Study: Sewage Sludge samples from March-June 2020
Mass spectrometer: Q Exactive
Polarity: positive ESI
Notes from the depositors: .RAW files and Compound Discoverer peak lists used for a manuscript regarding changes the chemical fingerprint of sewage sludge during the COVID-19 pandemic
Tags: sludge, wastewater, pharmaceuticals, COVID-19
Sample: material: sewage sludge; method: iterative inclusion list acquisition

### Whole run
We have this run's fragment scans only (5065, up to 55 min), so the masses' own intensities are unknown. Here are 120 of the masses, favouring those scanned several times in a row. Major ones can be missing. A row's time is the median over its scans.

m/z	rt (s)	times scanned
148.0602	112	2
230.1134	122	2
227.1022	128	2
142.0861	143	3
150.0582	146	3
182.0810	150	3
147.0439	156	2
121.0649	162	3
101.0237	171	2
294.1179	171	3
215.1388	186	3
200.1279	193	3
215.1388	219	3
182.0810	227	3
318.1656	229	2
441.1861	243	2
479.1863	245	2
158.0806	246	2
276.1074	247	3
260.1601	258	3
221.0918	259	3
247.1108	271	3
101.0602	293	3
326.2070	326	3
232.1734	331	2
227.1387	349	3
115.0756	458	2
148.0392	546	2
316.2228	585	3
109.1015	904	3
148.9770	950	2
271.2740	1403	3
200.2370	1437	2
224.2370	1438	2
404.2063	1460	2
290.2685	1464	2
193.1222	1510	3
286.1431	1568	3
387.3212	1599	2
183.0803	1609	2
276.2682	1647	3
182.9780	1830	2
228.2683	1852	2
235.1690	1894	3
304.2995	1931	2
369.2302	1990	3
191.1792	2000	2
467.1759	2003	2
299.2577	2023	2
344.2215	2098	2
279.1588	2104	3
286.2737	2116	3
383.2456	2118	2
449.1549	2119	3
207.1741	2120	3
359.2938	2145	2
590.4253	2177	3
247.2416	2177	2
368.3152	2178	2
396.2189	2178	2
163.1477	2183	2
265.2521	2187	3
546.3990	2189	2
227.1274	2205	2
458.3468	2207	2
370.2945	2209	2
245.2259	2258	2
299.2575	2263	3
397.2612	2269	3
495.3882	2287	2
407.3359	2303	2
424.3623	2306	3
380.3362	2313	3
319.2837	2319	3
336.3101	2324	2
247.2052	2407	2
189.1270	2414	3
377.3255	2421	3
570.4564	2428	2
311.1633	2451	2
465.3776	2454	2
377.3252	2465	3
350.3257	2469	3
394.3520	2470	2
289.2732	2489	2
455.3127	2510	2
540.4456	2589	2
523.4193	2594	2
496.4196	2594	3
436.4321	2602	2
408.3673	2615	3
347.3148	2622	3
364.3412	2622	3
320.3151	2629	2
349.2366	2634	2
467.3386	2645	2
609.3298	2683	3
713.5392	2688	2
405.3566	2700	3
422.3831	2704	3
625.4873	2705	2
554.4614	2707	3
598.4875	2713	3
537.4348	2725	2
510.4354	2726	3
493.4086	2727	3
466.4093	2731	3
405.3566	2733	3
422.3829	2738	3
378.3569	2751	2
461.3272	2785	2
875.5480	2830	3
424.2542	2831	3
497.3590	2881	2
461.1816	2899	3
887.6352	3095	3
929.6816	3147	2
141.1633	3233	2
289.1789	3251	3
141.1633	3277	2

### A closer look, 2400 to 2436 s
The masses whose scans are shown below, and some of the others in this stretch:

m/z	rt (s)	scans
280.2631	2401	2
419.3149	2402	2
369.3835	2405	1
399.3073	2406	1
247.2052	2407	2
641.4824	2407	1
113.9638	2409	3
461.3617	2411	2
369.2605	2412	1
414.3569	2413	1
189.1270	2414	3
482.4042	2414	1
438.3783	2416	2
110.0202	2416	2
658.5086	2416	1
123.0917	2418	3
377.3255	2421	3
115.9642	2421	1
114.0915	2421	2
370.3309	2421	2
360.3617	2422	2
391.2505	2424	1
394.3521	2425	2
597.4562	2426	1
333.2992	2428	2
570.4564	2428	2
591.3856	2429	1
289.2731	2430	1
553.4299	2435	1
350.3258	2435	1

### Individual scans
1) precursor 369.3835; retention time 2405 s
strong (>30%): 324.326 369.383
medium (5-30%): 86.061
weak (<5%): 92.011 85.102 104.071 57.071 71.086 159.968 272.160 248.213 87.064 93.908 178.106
Assigned product ions: 86.061 C4H8NO+, 85.102 C6H13+. Ion C23H49N2O+, likely [M+H]+ of C23H48N2O; structure open.

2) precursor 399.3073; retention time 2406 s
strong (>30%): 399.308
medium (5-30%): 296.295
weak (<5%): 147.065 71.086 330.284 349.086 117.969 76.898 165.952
The ion is C21H44NaO5+. This ion alone may not settle the call.

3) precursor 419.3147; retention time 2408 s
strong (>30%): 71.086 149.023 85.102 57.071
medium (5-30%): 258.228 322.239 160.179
By mass alone: 149.023 C8H5O3+, 85.102 C6H13+. No formula scored well. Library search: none.

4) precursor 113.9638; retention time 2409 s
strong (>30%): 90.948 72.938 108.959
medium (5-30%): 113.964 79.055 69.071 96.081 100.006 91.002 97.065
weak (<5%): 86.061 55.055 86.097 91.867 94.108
Likely iron adduct ion: FeC2H4NO+.

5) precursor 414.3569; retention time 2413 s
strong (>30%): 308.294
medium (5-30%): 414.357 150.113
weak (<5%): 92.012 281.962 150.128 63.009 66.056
The ion is C24H48NO4+.

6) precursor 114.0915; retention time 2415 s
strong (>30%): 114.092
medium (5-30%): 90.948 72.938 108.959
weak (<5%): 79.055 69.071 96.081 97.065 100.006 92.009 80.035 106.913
Losses from the precursor: H2O to 96.081, H2O + NH3 to 79.055, CH3NO to 69.071. Fragment formulas: 96.081 C6H10N+, 79.055 C6H7+, 69.071 C5H9+. Ion formula probably C6H12NO+.

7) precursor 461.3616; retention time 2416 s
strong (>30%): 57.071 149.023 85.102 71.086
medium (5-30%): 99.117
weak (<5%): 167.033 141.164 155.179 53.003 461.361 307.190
[M+H]+ of C29H48O4; a weak lead is CC(C)CCCCCCCCOC(=O)c1ccccc1C(=O)OCCCCCCCC(C)C or something close to it.
Possible structures for C29H48O4 [M+H]+ (probability):
  CC(C)CCCCCCCCOC(=O)c1ccccc1C(=O)OCCCCCCCC(C)C (0.16)
  1-O-decyl 2-O-undecyl benzene-1,2-dicarboxylate, CCCCCCCCCCCOC(=O)c1ccccc1C(=O)OCCCCCCCCCC (0.08)
  CC(C)CCCCCCCCCCOC(=O)c1ccccc1C(=O)OCCCCCC(C)C (0.05)
  1-O-decyl 2-O-(9-methyldecyl) benzene-1,2-dicarboxylate, CCCCCCCCCCOC(=O)c1ccccc1C(=O)OCCCCCCCCC(C)C (0.04)
  2-O-(8-methylnonyl) 1-O-undecyl benzene-1,2-dicarboxylate, CCCCCCCCCCCOC(=O)c1ccccc1C(=O)OCCCCCCCC(C)C (0.03)
  other (0.64)

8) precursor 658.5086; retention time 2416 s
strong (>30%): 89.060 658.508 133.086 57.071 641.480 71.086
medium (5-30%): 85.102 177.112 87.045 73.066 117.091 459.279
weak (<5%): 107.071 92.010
Ion C33H72NO11+, likely [M+NH4]+ of C33H68O11; structure open.
Possible structures for C33H68O11 [M+NH4]+ (probability):
  C13-Alcohol-10-ethoxylate, CCCCCCCCCCCCCOCCOCCOCCOCCOCCOCCOCCOCCOCCOCCO (0.22)
  CCCCCCCCCCCC(C)OCCOCCOCCOCCOCCOCCOCCOCCOCCOCCO (0.20)
  CC(C)CCCCCCCCCCOCCOCCOCCOCCOCCOCCOCCOCCOCCOCCO (0.05)
  other (0.53)

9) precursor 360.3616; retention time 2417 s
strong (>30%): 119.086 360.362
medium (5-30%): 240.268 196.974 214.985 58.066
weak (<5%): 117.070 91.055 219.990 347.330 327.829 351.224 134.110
Fragment formulas: 240.268 C16H34N+, 119.086 C9H11+, 117.070 C9H9+, 58.066 C3H8N+. [M]+ of C25H46N; a weak lead is (4-ethylphenyl)methyl-dimethyl-tetradecylazanium, CCCCCCCCCCCCCC[N+](C)(C)Cc1ccc(CC)cc1 or something close to it.

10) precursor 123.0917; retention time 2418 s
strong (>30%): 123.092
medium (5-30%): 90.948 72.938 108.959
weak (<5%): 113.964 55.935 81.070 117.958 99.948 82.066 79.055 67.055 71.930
Ion formula probably C7H11N2+. This spectrum alone may not be enough to confirm it.

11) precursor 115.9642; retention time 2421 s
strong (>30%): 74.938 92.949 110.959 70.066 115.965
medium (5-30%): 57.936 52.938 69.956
Reads as inorganic or metal-containing ion.

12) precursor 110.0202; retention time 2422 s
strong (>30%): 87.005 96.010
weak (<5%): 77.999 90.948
Reads as inorganic or metal-containing ion.

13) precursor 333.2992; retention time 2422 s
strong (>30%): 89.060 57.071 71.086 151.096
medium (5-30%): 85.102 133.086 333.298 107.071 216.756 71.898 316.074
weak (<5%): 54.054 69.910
Fragments: 151.096 C6H15O4+, 85.102 C6H13+, 71.086 C5H11+, 57.071 C4H9+. [M+H]+ of C19H40O4; a weak lead is 2-[2-(2-tridecoxyethoxy)ethoxy]ethanol, CCCCCCCCCCCCCOCCOCCOCCO or something close to it. Likely class: Organooxygen compounds.

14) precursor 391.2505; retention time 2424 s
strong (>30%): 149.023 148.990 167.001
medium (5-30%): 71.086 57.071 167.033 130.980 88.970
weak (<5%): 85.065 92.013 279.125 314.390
Ion formula probably C20H39O5S+. This ion alone may not settle the call.

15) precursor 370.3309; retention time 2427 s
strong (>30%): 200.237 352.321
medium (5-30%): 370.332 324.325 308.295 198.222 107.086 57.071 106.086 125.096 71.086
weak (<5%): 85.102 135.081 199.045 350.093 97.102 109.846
Fragments: 308.295 C20H38NO+, 200.237 C13H30N+. Ion C22H44NO3+, likely [M+H]+ of C22H43NO3; structure open.
Possible structures for C22H43NO3 [M+H]+ (probability):
  CCCCCCCCCCCCCNC(=O)CCCCCCCC(=O)O (in silico) (0.10)
  CC(C)CCCCCCCCCCNC(=O)CCCCCCCC(=O)O (in silico) (0.03)
  other (0.87)

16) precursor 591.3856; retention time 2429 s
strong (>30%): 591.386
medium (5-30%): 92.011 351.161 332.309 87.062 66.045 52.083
Ion formula probably C29H60KO9+. This ion alone may not settle the call.

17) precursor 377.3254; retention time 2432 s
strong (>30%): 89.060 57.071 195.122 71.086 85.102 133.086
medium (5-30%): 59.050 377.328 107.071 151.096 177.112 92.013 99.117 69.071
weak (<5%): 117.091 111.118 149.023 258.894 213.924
[M+H]+ of C21H44O5; a weak lead is 2-[2-[2-(2-tridecoxyethoxy)ethoxy]ethoxy]ethanol, CCCCCCCCCCCCCOCCOCCOCCOCCO or something close to it.

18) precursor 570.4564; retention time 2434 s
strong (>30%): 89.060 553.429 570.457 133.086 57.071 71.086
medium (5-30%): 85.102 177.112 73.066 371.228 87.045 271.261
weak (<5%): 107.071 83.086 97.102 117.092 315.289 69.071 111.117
Ion C29H64NO9+, likely [M+NH4]+ of C29H60O9; structure open.
Possible structures for C29H60O9 [M+NH4]+ (probability):
  CCCCCCCCCCCCCOCCOCCOCCOCCOCCOCCOCCOCCO (0.22)
  CCCCCCCCCCCC(C)OCCOCCOCCOCCOCCOCCOCCOCCO (0.15)
  other (0.63)

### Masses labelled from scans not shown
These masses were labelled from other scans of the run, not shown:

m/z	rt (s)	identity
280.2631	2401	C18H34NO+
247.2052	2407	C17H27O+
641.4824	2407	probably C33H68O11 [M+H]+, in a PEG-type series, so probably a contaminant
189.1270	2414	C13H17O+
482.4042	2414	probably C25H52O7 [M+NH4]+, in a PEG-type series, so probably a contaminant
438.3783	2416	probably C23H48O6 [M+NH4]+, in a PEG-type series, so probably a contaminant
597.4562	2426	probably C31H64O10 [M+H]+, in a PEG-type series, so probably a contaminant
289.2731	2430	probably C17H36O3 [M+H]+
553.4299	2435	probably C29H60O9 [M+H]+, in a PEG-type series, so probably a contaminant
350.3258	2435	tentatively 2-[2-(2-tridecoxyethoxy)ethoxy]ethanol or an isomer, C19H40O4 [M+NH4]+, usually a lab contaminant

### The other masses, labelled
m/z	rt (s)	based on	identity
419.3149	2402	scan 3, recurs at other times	unlabelled (perhaps background, or a peak's tail)
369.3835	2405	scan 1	probably C23H48N2O [M+H]+
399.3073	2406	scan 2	probably C21H44NaO5+
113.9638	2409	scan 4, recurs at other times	probably an iron adduct ion (perhaps background, or a peak's tail)
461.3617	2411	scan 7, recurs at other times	tentatively CC(C)CCCCCCCCOC(=O)c1ccccc1C(=O)OCCCCCCCC(C)C or an isomer, C29H48O4 [M+H]+, usually a lab contaminant (perhaps background, or a peak's tail)
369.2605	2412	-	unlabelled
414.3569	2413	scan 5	probably C24H48NO4+
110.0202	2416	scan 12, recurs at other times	probably an inorganic or metal-containing ion (perhaps background, or a peak's tail)
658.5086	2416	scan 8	probably C33H68O11 [M+NH4]+
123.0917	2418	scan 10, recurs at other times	tentatively C7H11N2+ (perhaps background, or a peak's tail)
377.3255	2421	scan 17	tentatively 2-[2-[2-(2-tridecoxyethoxy)ethoxy]ethoxy]ethanol or an isomer, C21H44O5 [M+H]+, usually a lab contaminant
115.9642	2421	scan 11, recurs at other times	probably an inorganic or metal-containing ion (perhaps background, or a peak's tail)
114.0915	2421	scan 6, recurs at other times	tentatively C6H12NO+ (perhaps background, or a peak's tail)
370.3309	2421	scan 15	probably C22H43NO3 [M+H]+
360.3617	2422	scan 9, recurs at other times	tentatively (4-ethylphenyl)methyl-dimethyl-tetradecylazanium or an isomer, C25H46N [M]+, usually a lab contaminant (perhaps background, or a peak's tail)
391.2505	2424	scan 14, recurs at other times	tentatively C20H39O5S+ (perhaps background, or a peak's tail)
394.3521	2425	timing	probably [M+NH4]+ of the molecule that gives 377.3255 (C21H44O5), usually a lab contaminant
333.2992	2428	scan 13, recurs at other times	tentatively 2-[2-(2-tridecoxyethoxy)ethoxy]ethanol or an isomer, C19H40O4 [M+H]+, usually a lab contaminant (perhaps background, or a peak's tail)
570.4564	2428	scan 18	probably C29H60O9 [M+NH4]+, in a PEG-type series, so probably a contaminant
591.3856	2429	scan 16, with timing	probably [M+K]+ of the molecule that gives 570.4564 (C29H60O9), in a PEG-type series, so probably a contaminant

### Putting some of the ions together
- At 2421 s, 2 masses probably come from one molecule, tentatively 2-[2-[2-(2-tridecoxyethoxy)ethoxy]ethoxy]ethanol or an isomer (C21H44O5), usually a lab contaminant: 377.3255 [M+H]+ and 394.3521 [M+NH4]+.
- At 2428 s, 2 masses probably come from one molecule, C29H60O9, in a PEG-type series, so probably a contaminant: 570.4564 [M+NH4]+ and 591.3856 [M+K]+.